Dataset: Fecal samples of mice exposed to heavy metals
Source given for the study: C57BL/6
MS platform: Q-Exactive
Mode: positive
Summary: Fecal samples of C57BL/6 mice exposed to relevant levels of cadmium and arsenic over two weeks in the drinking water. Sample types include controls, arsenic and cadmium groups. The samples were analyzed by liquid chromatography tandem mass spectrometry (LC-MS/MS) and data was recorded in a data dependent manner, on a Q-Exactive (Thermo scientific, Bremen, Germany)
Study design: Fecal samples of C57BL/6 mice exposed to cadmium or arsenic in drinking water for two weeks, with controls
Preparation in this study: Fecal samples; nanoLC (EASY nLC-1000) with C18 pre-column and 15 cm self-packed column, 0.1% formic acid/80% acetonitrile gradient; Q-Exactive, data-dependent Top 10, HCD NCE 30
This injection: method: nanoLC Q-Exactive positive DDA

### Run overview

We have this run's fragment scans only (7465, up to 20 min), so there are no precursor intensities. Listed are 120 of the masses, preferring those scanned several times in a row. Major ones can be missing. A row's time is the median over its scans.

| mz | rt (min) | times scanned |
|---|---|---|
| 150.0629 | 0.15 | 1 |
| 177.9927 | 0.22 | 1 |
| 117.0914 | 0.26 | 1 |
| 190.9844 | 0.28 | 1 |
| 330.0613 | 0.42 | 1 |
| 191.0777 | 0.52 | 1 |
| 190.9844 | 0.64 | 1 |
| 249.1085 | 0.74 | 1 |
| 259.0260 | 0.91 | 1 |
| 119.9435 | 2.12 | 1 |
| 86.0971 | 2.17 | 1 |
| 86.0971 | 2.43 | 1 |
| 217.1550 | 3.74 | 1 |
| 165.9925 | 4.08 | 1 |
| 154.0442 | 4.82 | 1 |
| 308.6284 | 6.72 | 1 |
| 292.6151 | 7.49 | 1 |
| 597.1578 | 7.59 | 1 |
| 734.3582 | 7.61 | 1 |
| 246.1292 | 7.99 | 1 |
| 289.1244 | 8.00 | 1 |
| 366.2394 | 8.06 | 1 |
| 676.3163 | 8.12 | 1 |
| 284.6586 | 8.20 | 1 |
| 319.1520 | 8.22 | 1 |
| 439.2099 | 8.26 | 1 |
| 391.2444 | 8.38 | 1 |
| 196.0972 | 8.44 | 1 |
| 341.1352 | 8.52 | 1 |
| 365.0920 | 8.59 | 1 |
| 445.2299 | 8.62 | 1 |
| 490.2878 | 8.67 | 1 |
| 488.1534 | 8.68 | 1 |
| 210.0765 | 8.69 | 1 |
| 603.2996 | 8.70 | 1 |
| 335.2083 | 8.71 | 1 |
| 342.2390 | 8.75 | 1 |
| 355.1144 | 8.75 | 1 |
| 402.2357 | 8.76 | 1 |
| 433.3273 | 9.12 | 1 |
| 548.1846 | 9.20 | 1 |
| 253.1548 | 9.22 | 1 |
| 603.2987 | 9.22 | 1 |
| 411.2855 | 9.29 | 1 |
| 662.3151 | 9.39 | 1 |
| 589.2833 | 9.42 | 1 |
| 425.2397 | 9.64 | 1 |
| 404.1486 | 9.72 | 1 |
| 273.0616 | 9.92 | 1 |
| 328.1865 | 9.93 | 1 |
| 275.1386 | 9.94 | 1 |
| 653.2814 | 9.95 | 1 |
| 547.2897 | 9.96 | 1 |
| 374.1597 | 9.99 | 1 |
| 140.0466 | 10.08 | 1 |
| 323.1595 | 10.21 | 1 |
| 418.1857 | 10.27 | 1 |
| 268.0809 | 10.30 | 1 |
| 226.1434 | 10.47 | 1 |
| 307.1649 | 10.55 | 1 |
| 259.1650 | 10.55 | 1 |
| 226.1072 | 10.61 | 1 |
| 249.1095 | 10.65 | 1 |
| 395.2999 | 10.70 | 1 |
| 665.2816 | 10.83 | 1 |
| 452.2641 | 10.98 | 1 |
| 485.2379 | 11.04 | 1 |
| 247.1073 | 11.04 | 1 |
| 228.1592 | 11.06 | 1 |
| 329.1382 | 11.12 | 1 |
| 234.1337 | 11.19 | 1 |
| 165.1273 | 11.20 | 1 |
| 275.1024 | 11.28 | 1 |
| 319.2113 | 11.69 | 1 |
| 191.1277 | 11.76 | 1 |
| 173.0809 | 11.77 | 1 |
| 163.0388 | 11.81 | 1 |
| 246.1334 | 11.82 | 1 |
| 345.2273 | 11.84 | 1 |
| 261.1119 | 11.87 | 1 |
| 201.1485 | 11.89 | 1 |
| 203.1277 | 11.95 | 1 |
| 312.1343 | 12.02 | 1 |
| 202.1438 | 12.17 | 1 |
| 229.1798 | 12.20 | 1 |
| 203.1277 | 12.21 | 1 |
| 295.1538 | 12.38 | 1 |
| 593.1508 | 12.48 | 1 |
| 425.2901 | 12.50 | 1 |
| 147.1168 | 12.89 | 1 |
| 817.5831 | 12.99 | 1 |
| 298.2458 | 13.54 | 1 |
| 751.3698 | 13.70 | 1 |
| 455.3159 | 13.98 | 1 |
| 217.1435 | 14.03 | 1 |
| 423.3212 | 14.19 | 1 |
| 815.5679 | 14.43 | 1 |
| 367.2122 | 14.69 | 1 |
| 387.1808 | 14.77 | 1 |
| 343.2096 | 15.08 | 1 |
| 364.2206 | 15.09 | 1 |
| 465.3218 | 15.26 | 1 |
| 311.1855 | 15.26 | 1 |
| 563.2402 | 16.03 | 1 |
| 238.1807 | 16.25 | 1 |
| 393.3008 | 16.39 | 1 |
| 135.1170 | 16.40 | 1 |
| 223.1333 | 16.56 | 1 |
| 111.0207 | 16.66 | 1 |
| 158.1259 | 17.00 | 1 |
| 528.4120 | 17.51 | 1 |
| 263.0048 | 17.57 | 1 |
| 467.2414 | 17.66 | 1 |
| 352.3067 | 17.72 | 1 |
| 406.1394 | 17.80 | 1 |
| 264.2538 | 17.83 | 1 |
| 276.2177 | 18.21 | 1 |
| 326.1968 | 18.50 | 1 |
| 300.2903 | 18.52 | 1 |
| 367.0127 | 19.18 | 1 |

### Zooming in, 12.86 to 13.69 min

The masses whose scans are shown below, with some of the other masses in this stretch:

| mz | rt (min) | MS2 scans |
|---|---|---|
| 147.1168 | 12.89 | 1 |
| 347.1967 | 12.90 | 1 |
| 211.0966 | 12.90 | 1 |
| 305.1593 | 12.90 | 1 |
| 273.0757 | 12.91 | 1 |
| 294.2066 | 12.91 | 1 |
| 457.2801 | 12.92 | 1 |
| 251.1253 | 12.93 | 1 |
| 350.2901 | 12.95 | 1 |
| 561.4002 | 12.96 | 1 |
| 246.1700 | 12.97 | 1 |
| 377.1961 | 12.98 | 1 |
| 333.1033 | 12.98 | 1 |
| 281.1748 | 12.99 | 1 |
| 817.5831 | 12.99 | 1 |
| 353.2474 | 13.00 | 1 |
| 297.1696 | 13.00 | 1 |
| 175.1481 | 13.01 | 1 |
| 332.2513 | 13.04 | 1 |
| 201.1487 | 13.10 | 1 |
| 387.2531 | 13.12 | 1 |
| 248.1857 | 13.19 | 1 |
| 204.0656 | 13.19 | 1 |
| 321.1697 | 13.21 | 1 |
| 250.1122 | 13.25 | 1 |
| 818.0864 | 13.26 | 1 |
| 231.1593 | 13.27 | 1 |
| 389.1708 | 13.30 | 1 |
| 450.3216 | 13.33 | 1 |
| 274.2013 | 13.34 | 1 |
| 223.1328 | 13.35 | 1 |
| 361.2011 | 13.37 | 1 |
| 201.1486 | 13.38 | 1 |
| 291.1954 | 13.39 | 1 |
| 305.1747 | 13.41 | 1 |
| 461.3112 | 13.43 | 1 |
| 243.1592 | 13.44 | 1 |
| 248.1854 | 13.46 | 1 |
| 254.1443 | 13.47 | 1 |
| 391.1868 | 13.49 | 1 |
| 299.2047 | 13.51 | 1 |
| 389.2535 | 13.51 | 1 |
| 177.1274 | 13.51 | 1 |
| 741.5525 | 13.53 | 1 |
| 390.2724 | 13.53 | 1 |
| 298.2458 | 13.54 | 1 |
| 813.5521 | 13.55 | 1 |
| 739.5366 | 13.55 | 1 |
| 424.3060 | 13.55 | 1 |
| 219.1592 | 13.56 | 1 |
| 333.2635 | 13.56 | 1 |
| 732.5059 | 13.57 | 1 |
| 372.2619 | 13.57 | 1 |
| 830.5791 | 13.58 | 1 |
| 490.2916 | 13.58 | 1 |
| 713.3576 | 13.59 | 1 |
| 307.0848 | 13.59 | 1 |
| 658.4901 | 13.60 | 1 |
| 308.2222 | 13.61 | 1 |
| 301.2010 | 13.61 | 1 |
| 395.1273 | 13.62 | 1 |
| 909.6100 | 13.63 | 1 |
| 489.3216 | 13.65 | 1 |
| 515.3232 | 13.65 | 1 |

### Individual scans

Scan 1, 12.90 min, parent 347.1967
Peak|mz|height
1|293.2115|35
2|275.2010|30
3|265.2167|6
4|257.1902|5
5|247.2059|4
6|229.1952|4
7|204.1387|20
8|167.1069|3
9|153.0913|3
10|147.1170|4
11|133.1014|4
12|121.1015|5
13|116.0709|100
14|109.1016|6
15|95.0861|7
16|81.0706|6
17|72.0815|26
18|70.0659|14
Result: C19H27N2O4+; most likely C19H26N2O4 as [M+H]+. No structure assigned. Estimated probability 0.94. Likely class: Carboxylic acids and derivatives.
Peak formulas, by exact mass: 70.0659 C4H8N+; 72.0815 C4H10N+; 81.0706 C6H9+; 95.0861 C7H11+; 109.1016 C8H13+; 116.0709 C5H10NO2+; 121.1015 C9H13+; 204.1387 C13H18NO+; 257.1902 C18H25O+; 275.2010 C18H27O2+
Structure candidates for C19H26N2O4 [M+H]+, most likely first: CC(C)C(NC(=O)CCc1ccccc1)C(=O)N1CCCC1C(=O)O, p=24%; something else, p=76%

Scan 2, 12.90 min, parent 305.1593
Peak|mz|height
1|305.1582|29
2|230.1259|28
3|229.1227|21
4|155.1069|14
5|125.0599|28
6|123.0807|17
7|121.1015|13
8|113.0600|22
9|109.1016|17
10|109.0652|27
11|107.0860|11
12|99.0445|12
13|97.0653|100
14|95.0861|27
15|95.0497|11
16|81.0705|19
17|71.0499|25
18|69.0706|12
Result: Ion formula probably C14H25O7+. Estimated probability 0.63.
Peak formulas, by exact mass: 69.0706 C5H9+; 71.0499 C4H7O+; 81.0705 C6H9+; 95.0497 C6H7O+; 95.0861 C7H11+; 97.0653 C6H9O+; 99.0445 C5H7O2+; 107.0860 C8H11+; 109.0652 C7H9O+; 109.1016 C8H13+; 113.0600 C6H9O2+; 121.1015 C9H13+; 123.0807 C8H11O+; 125.0599 C7H9O2+; 155.1069 C9H15O2+; 305.1582 C14H25O7+ (precursor)

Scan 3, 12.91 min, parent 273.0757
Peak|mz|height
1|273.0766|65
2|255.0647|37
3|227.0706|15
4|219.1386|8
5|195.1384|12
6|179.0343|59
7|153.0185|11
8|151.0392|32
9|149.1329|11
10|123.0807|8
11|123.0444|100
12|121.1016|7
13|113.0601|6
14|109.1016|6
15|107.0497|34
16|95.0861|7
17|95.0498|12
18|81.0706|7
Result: Tentatively BIDD:ER0071, O=C1c2c(O)cc(O)cc2OCC1c1ccc(O)cc1 or a related isomer (C15H12O5, [M+H]+). Estimated probability 0.51.
Peak formulas, by exact mass: 95.0498 C6H7O+; 107.0497 C7H7O+; 123.0444 C7H7O2+; 151.0392 C8H7O3+; 153.0185 C7H5O4+; 179.0343 C9H7O4+; 227.0706 C14H11O3+; 273.0766 C15H13O5+ (precursor)
Structure candidates for C15H12O5 [M+H]+, most likely first: BIDD:ER0071, O=C1c2c(O)cc(O)cc2OCC1c1ccc(O)cc1, p=34%; 6-Hydroxydihydrodaidzein, O=C1c2cc(O)c(O)cc2OCC1c1ccc(O)cc1, p=19%; 6,7-dihydroxy-3-(4-hydroxyphenyl)-3,4-dihydrochromen-2-one, O=C1Oc2cc(O)c(O)cc2CC1c1ccc(O)cc1, p=9%; 7,8-dihydroxy-3-(4-hydroxyphenyl)-3,4-dihydrochromen-2-one, O=C1Oc2c(ccc(O)c2O)CC1c1ccc(O)cc1, p=7%; 8-Hydroxydihydrodaidzein, O=C1c2ccc(O)c(O)c2OCC1c1ccc(O)cc1, p=7%; something else, p=24%

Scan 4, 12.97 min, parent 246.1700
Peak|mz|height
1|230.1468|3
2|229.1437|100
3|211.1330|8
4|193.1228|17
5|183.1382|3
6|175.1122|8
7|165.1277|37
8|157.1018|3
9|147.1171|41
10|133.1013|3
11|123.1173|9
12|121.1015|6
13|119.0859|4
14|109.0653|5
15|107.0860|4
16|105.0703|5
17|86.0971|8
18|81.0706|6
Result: Probably FA 12:2;O2, C12H20O4, as [M+NH4]+. Estimated probability 0.71.
Peak formulas, by exact mass: 81.0706 C6H9+; 105.0703 C8H9+; 107.0860 C8H11+; 109.0653 C7H9O+; 119.0859 C9H11+; 121.1015 C9H13+; 123.1173 C9H15+; 147.1171 C11H15+; 165.1277 C11H17O+; 175.1122 C12H15O+; 193.1228 C12H17O2+; 211.1330 C12H19O3+; 229.1437 C12H21O4+

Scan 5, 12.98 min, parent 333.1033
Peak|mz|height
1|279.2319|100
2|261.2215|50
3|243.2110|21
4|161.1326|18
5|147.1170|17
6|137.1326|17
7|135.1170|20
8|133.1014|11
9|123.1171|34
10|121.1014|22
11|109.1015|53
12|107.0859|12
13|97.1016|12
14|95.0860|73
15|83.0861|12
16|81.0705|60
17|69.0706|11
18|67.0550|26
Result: Fragments with one fitting formula: 133.1014 C10H13+, 123.1171 C9H15+, 121.1014 C9H13+, 109.1015 C8H13+, 107.0859 C8H11+, 97.1016 C7H13+, 95.0860 C7H11+, 83.0861 C6H11+, 81.0705 C6H9+, 69.0706 C5H9+, 67.0550 C5H7+.

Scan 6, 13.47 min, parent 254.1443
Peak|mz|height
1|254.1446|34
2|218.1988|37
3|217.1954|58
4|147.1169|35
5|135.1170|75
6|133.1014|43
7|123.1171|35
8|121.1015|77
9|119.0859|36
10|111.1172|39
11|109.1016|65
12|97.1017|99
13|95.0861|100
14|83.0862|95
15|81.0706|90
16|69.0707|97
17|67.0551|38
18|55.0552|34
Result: Fragments with one fitting formula: 97.1017 C7H13+, 95.0861 C7H11+, 83.0862 C6H11+, 81.0706 C6H9+, 69.0707 C5H9+, 67.0551 C5H7+, 55.0552 C4H7+.

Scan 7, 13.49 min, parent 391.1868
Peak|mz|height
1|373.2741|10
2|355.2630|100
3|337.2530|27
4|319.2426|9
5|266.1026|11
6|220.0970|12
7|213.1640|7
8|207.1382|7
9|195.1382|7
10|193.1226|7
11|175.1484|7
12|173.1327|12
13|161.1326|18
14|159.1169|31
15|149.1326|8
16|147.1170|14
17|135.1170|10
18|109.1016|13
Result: Fragments with one fitting formula: 173.1327 C13H17+, 161.1326 C12H17+, 159.1169 C12H15+, 149.1326 C11H17+, 147.1170 C11H15+, 135.1170 C10H15+, 109.1016 C8H13+.

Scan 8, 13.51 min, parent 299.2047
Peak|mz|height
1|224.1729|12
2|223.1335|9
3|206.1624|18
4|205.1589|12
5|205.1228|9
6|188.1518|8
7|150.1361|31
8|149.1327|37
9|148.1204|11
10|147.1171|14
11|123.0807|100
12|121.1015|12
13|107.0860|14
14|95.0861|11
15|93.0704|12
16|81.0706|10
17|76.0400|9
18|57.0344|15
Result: Ion formula probably C16H28NO4+. What was isolated is the M+1 isotope of that ion. Estimated probability 0.89.

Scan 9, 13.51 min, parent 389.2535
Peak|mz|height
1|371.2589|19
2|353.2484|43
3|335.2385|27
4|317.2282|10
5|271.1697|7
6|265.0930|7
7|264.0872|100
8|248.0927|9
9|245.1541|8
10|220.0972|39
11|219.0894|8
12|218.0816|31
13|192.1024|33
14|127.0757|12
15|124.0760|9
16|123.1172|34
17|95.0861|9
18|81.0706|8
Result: Fragments with one fitting formula: 123.1172 C9H15+, 95.0861 C7H11+, 81.0706 C6H9+.

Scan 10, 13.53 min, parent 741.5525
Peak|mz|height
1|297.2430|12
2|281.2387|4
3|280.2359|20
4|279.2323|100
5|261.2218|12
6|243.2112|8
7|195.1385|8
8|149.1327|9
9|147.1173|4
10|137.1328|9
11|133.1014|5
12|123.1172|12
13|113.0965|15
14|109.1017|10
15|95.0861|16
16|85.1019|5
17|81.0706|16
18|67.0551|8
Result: Ion formula probably C42H77O10+. Estimated probability 0.56.
Peak formulas, by exact mass: 67.0551 C5H7+; 81.0706 C6H9+; 85.1019 C6H13+; 95.0861 C7H11+; 109.1017 C8H13+; 113.0965 C7H13O+; 123.1172 C9H15+; 133.1014 C10H13+; 137.1328 C10H17+; 147.1173 C11H15+; 149.1327 C11H17+; 195.1385 C12H19O2+; 243.2112 C18H27+; 261.2218 C18H29O+; 279.2323 C18H31O2+; 297.2430 C18H33O3+

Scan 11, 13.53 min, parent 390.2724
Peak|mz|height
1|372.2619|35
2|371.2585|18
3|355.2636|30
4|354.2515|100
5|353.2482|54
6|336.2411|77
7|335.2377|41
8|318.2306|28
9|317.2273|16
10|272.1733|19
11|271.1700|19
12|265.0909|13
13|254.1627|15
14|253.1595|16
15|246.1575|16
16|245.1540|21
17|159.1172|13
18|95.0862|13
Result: Ion formula C24H37O4+; adduct and structure open. What was isolated is the M+1 isotope of that ion.

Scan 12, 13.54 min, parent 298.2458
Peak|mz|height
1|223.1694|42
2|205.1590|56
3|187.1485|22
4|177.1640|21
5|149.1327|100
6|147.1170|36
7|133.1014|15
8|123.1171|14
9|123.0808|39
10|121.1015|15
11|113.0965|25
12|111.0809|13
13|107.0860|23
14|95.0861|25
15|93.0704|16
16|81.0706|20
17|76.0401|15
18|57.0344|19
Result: Ion formula C18H33O3+; adduct and structure open. What was isolated is the M+1 isotope of that ion. Estimated probability 0.94.

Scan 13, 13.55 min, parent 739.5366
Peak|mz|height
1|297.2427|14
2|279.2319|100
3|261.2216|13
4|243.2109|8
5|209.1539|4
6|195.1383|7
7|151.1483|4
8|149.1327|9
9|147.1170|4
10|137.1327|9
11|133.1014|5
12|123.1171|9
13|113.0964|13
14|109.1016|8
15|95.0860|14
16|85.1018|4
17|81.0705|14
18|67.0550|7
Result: Tentative formulas, best first: C42H75O10+ 0.61; C41H76N2O7P+ 0.09. If right, neutral C42H74O10, [M+H]+. If C42H75O10+: peaks explained: 297.2427 C18H33O3+, 279.2319 C18H31O2+, 261.2216 C18H29O+, 243.2109 C18H27+, 195.1383 C12H19O2+, 149.1327 C11H17+, 137.1327 C10H17+, 133.1014 C10H13+, 123.1171 C9H15+, 113.0964 C7H13O+, 109.1016 C8H13+, 95.0860 C7H11+, 85.1018 C6H13+, 81.0705 C6H9+, 67.0550 C5H7+.

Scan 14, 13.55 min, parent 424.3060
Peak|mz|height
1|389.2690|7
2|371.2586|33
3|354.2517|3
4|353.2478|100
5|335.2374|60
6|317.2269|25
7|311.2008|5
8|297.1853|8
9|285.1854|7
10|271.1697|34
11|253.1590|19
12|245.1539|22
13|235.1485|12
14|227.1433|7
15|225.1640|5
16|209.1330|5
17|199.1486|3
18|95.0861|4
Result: Tentatively 7-Ketodeoxycholic acid, CC(CCC(=O)O)C1CCC2C3C(=O)CC4CC(O)CCC4(C)C3CC(O)C12C (C24H38O5, [M+NH4]+). Estimated probability 0.67. Likely class: Steroids and steroid derivatives.
Peak formulas, by exact mass: 209.1330 C16H17+; 225.1640 C17H21+; 227.1433 C16H19O+; 311.2008 C21H27O2+; 335.2374 C24H31O+; 353.2478 C24H33O2+; 371.2586 C24H35O3+; 389.2690 C24H37O4+
Structure candidates for C24H38O5 [M+NH4]+, most likely first: 7-Ketodeoxycholic acid, CC(CCC(=O)O)C1CCC2C3C(=O)CC4CC(O)CCC4(C)C3CC(O)C12C, p=67%; something else, p=33%

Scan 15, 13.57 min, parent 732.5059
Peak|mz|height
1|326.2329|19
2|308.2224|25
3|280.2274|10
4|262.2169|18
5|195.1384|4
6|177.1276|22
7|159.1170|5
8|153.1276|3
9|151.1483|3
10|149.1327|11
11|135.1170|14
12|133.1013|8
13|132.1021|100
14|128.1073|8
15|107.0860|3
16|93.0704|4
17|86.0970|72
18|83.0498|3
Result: Tentative formulas, best first: C42H70NO9+ 0.65. If right, neutral C42H69NO9, [M+H]+. If C42H70NO9+: assigned ions: 326.2329 C18H32NO4+, 308.2224 C18H30NO3+, 280.2274 C17H30NO2+, 262.2169 C17H28NO+, 195.1384 C12H19O2+, 177.1276 C12H17O+, 159.1170 C12H15+, 149.1327 C11H17+, 135.1170 C10H15+, 133.1013 C10H13+, 132.1021 C6H14NO2+, 128.1073 C7H14NO+, 93.0704 C7H9+, 86.0970 C5H12N+.

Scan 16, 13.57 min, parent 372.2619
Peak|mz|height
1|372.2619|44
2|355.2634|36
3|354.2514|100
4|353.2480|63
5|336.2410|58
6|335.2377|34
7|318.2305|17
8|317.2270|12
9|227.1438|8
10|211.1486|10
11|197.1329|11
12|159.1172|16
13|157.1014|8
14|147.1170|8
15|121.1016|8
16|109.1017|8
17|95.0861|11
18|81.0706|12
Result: Ion formula C24H35O3+; adduct and structure open. What was isolated is the M+1 isotope of that ion.

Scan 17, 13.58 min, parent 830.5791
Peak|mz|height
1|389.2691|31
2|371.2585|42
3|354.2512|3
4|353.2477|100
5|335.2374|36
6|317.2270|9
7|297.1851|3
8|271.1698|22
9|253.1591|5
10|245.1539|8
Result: Appears at about the same time as scan 14, and the two masses fit one molecule, C24H38O5, as [M+NH4]+ there and [2M+NH4]+ here. Tentatively 7-Ketodeoxycholic acid, CC(CCC(=O)O)C1CCC2C3C(=O)CC4CC(O)CCC4(C)C3CC(O)C12C (C24H38O5, [2M+NH4]+). Estimated probability 0.61. Likely class: Steroids and steroid derivatives. Another ion of the same compound would help confirm this.
Peak formulas, by exact mass: 245.1539 C16H21O2+; 253.1591 C18H21O+; 271.1698 C18H23O2+; 317.2270 C24H29+; 335.2374 C24H31O+; 353.2477 C24H33O2+; 371.2585 C24H35O3+; 389.2691 C24H37O4+

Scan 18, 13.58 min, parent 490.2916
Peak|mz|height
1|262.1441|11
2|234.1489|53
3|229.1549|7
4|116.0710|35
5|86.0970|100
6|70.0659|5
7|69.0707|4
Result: Ion formula probably C26H40N3O6+. Estimated probability 0.86. Likely class: Carboxylic acids and derivatives.
Peak formulas, by exact mass: 70.0659 C4H8N+; 86.0970 C5H12N+; 116.0710 C5H10NO2+; 229.1549 C11H21N2O3+; 234.1489 C14H20NO2+; 262.1441 C15H20NO3+

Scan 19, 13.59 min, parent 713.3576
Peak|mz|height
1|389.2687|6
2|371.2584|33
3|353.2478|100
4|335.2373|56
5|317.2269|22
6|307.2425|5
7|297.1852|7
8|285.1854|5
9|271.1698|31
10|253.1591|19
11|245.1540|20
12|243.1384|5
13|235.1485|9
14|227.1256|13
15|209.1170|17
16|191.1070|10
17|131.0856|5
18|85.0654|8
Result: Fragments with one fitting formula: 85.0654 C5H9O+. Tentative formulas, best first: C32H57O17+ 0.42.

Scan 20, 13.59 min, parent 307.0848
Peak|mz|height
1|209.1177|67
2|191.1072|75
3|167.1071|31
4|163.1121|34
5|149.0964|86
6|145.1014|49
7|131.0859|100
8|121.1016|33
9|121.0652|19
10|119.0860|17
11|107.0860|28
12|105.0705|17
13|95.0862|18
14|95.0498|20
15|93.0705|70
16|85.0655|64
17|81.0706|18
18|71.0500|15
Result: Ion formula probably C12H19O7S+. Estimated probability 0.55.
Peak formulas, by exact mass: 71.0500 C4H7O+; 81.0706 C6H9+; 85.0655 C5H9O+; 93.0705 C7H9+; 95.0498 C6H7O+; 95.0862 C7H11+; 105.0705 C8H9+; 107.0860 C8H11+; 119.0860 C9H11+; 121.0652 C8H9O+; 121.1016 C9H13+; 131.0859 C10H11+; 145.1014 C11H13+; 149.0964 C10H13O+; 163.1121 C11H15O+; 167.1071 C10H15O2+; 209.1177 C12H17O3+
Structure candidates for C12H18O7S [M+H]+, most likely first: Sulfo jasmonate, O=C(O)CC1CCC(=O)C1CC=CCCOS(=O)(=O)O, p=24%; CC(C=CCC1C(=O)CCC1CC(=O)O)OS(=O)(=O)O, p=6%; something else, p=70%

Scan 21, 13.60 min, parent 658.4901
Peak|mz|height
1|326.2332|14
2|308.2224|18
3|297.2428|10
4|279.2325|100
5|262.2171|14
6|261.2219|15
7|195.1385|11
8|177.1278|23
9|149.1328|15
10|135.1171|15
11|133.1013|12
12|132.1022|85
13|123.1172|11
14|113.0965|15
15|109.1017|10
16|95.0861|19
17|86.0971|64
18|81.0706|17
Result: Ion formula probably C36H68NO9+. Estimated probability 0.56.
Peak formulas, by exact mass: 81.0706 C6H9+; 86.0971 C5H12N+; 95.0861 C7H11+; 109.1017 C8H13+; 113.0965 C7H13O+; 123.1172 C9H15+; 132.1022 C6H14NO2+; 133.1013 C10H13+; 135.1171 C10H15+; 149.1328 C11H17+; 177.1278 C12H17O+; 195.1385 C12H19O2+; 261.2219 C18H29O+; 262.2171 C17H28NO+; 279.2325 C18H31O2+; 297.2428 C18H33O3+; 308.2224 C18H30NO3+; 326.2332 C18H32NO4+

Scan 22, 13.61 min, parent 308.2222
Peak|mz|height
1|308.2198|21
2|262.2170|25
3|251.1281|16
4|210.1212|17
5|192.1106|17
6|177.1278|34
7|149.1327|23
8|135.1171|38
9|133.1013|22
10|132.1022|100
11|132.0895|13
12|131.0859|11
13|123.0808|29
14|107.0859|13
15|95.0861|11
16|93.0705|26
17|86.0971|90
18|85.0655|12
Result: Ion formula C18H30NO3+; adduct and structure open. Estimated probability 1.00. Likely class: Carboxylic acids and derivatives.
Peak formulas, by exact mass: 85.0655 C5H9O+; 86.0971 C5H12N+; 93.0705 C7H9+; 95.0861 C7H11+; 107.0859 C8H11+; 123.0808 C8H11O+; 131.0859 C10H11+; 132.1022 C6H14NO2+; 133.1013 C10H13+; 135.1171 C10H15+; 149.1327 C11H17+; 177.1278 C12H17O+; 262.2170 C17H28NO+; 308.2198 C18H30NO3+ (precursor)

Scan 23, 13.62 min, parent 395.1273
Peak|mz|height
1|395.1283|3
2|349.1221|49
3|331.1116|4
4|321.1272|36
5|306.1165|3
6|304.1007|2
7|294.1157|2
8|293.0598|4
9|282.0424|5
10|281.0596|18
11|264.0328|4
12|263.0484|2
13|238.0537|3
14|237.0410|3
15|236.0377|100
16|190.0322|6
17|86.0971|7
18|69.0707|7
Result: C18H23N2O6S+; most likely C18H22N2O6S as [M+H]+. No structure assigned. Estimated probability 0.81. Likely class: Carboxylic acids and derivatives.
Peak formulas, by exact mass: 69.0707 C5H9+; 86.0971 C5H12N+; 190.0322 C10H8NOS+; 236.0377 C11H10NO3S+; 264.0328 C12H10NO4S+; 281.0596 C12H13N2O4S+; 293.0598 C13H13N2O4S+; 321.1272 C16H21N2O3S+; 331.1116 C17H19N2O3S+; 349.1221 C17H21N2O4S+; 395.1283 C18H23N2O6S+ (precursor)

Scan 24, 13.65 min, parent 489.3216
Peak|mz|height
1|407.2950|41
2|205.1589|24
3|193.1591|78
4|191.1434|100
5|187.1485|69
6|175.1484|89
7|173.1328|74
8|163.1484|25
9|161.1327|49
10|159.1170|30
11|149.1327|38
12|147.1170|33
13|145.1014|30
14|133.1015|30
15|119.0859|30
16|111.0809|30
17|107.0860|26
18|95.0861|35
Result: Fragments with one fitting formula: 173.1328 C13H17+, 163.1484 C12H19+, 161.1327 C12H17+, 159.1170 C12H15+, 149.1327 C11H17+, 147.1170 C11H15+, 145.1014 C11H13+, 133.1015 C10H13+, 119.0859 C9H11+, 107.0860 C8H11+, 95.0861 C7H11+.

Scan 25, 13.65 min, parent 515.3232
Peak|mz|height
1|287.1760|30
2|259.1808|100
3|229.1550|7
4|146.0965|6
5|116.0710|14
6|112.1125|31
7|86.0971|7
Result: C28H43N4O5+; most likely C28H42N4O5 as [M+H]+. No structure assigned. Estimated probability 0.84.
Peak formulas, by exact mass: 86.0971 C5H12N+; 112.1125 C7H14N+; 116.0710 C5H10NO2+; 146.0965 C10H12N+; 229.1550 C11H21N2O3+; 259.1808 C16H23N2O+; 287.1760 C17H23N2O2+

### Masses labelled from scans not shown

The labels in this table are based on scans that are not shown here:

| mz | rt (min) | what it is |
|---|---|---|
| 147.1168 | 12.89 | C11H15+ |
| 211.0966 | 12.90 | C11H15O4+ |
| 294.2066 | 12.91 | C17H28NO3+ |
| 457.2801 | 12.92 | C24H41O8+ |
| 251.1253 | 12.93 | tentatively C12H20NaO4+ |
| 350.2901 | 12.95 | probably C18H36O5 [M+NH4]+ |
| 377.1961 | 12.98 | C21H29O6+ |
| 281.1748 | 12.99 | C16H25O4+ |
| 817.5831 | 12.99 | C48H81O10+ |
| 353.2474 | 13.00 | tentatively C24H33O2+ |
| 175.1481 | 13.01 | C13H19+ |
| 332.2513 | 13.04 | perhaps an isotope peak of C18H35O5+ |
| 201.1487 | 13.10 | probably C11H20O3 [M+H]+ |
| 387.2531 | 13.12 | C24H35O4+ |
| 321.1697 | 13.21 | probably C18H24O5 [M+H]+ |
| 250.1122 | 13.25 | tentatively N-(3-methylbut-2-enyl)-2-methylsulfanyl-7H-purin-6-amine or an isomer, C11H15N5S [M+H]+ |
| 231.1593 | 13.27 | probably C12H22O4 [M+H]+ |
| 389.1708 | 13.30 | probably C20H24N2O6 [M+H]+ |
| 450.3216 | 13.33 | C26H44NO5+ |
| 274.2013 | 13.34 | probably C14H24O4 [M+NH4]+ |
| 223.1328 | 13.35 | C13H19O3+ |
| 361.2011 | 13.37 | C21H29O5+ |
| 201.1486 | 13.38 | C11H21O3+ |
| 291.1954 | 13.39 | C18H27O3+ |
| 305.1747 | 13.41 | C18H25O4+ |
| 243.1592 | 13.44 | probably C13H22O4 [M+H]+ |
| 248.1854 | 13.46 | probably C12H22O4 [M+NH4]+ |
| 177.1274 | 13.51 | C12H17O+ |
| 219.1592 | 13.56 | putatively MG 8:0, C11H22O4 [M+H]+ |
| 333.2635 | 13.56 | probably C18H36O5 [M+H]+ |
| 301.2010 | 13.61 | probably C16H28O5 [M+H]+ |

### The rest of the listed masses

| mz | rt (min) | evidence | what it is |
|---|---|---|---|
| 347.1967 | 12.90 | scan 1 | probably C19H26N2O4 [M+H]+ |
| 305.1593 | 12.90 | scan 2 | tentatively C14H25O7+ |
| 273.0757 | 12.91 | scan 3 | tentatively BIDD:ER0071 or an isomer, C15H12O5 [M+H]+ |
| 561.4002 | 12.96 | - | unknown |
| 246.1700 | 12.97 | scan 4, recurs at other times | likely FA 12:2;O2, C12H20O4 [M+NH4]+ (perhaps background, or a peak's tail) |
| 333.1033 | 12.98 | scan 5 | unknown |
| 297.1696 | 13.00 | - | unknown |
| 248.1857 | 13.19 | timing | probably [M+NH4]+ of the molecule that gives 231.1593 (C12H22O4) |
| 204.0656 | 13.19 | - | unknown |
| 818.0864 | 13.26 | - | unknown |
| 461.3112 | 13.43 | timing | probably [2M+H]+ of the molecule that gives 248.1854 (C12H22O4) |
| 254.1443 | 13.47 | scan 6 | unknown |
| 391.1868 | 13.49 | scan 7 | unknown |
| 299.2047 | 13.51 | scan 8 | perhaps an isotope peak of C16H28NO4+ |
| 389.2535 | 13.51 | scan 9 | unknown |
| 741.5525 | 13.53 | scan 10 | tentatively C42H77O10+ |
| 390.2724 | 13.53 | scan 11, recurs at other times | perhaps an isotope peak of C24H37O4+ (perhaps background, or a peak's tail) |
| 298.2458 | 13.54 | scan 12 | perhaps an isotope peak of C18H33O3+ |
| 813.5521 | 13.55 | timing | probably [2M+H]+ of the molecule that gives 424.3060 (tentatively 7-Ketodeoxycholic acid) |
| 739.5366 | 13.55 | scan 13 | unknown |
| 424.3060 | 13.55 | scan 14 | tentatively 7-Ketodeoxycholic acid, C24H38O5 [M+NH4]+ |
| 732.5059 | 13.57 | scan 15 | unknown |
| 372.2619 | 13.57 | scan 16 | perhaps an isotope peak of C24H35O3+ |
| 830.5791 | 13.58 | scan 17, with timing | probably [2M+NH4]+ of the molecule that gives 424.3060 (tentatively 7-Ketodeoxycholic acid) |
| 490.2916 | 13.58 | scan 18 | tentatively C26H40N3O6+ |
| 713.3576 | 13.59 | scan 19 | unknown |
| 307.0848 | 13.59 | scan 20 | tentatively C12H19O7S+ |
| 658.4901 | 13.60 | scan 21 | tentatively C36H68NO9+ |
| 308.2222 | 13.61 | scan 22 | C18H30NO3+ |
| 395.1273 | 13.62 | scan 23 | probably C18H22N2O6S [M+H]+ |
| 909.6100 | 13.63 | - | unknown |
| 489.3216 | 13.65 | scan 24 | unknown |
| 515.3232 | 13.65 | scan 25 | probably C28H42N4O5 [M+H]+ |

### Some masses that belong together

- At 13.27 min, 2 masses probably come from one molecule, C12H22O4: 231.1593 [M+H]+ and 248.1857 [M+NH4]+.
- At 13.46 min, 2 masses probably come from one molecule, C12H22O4: 248.1854 [M+NH4]+ and 461.3112 [2M+H]+.
- At 13.55 min, 3 masses probably come from one molecule, tentatively 7-Ketodeoxycholic acid (C24H38O5): 424.3060 [M+NH4]+, 813.5521 [2M+H]+ and 830.5791 [2M+NH4]+.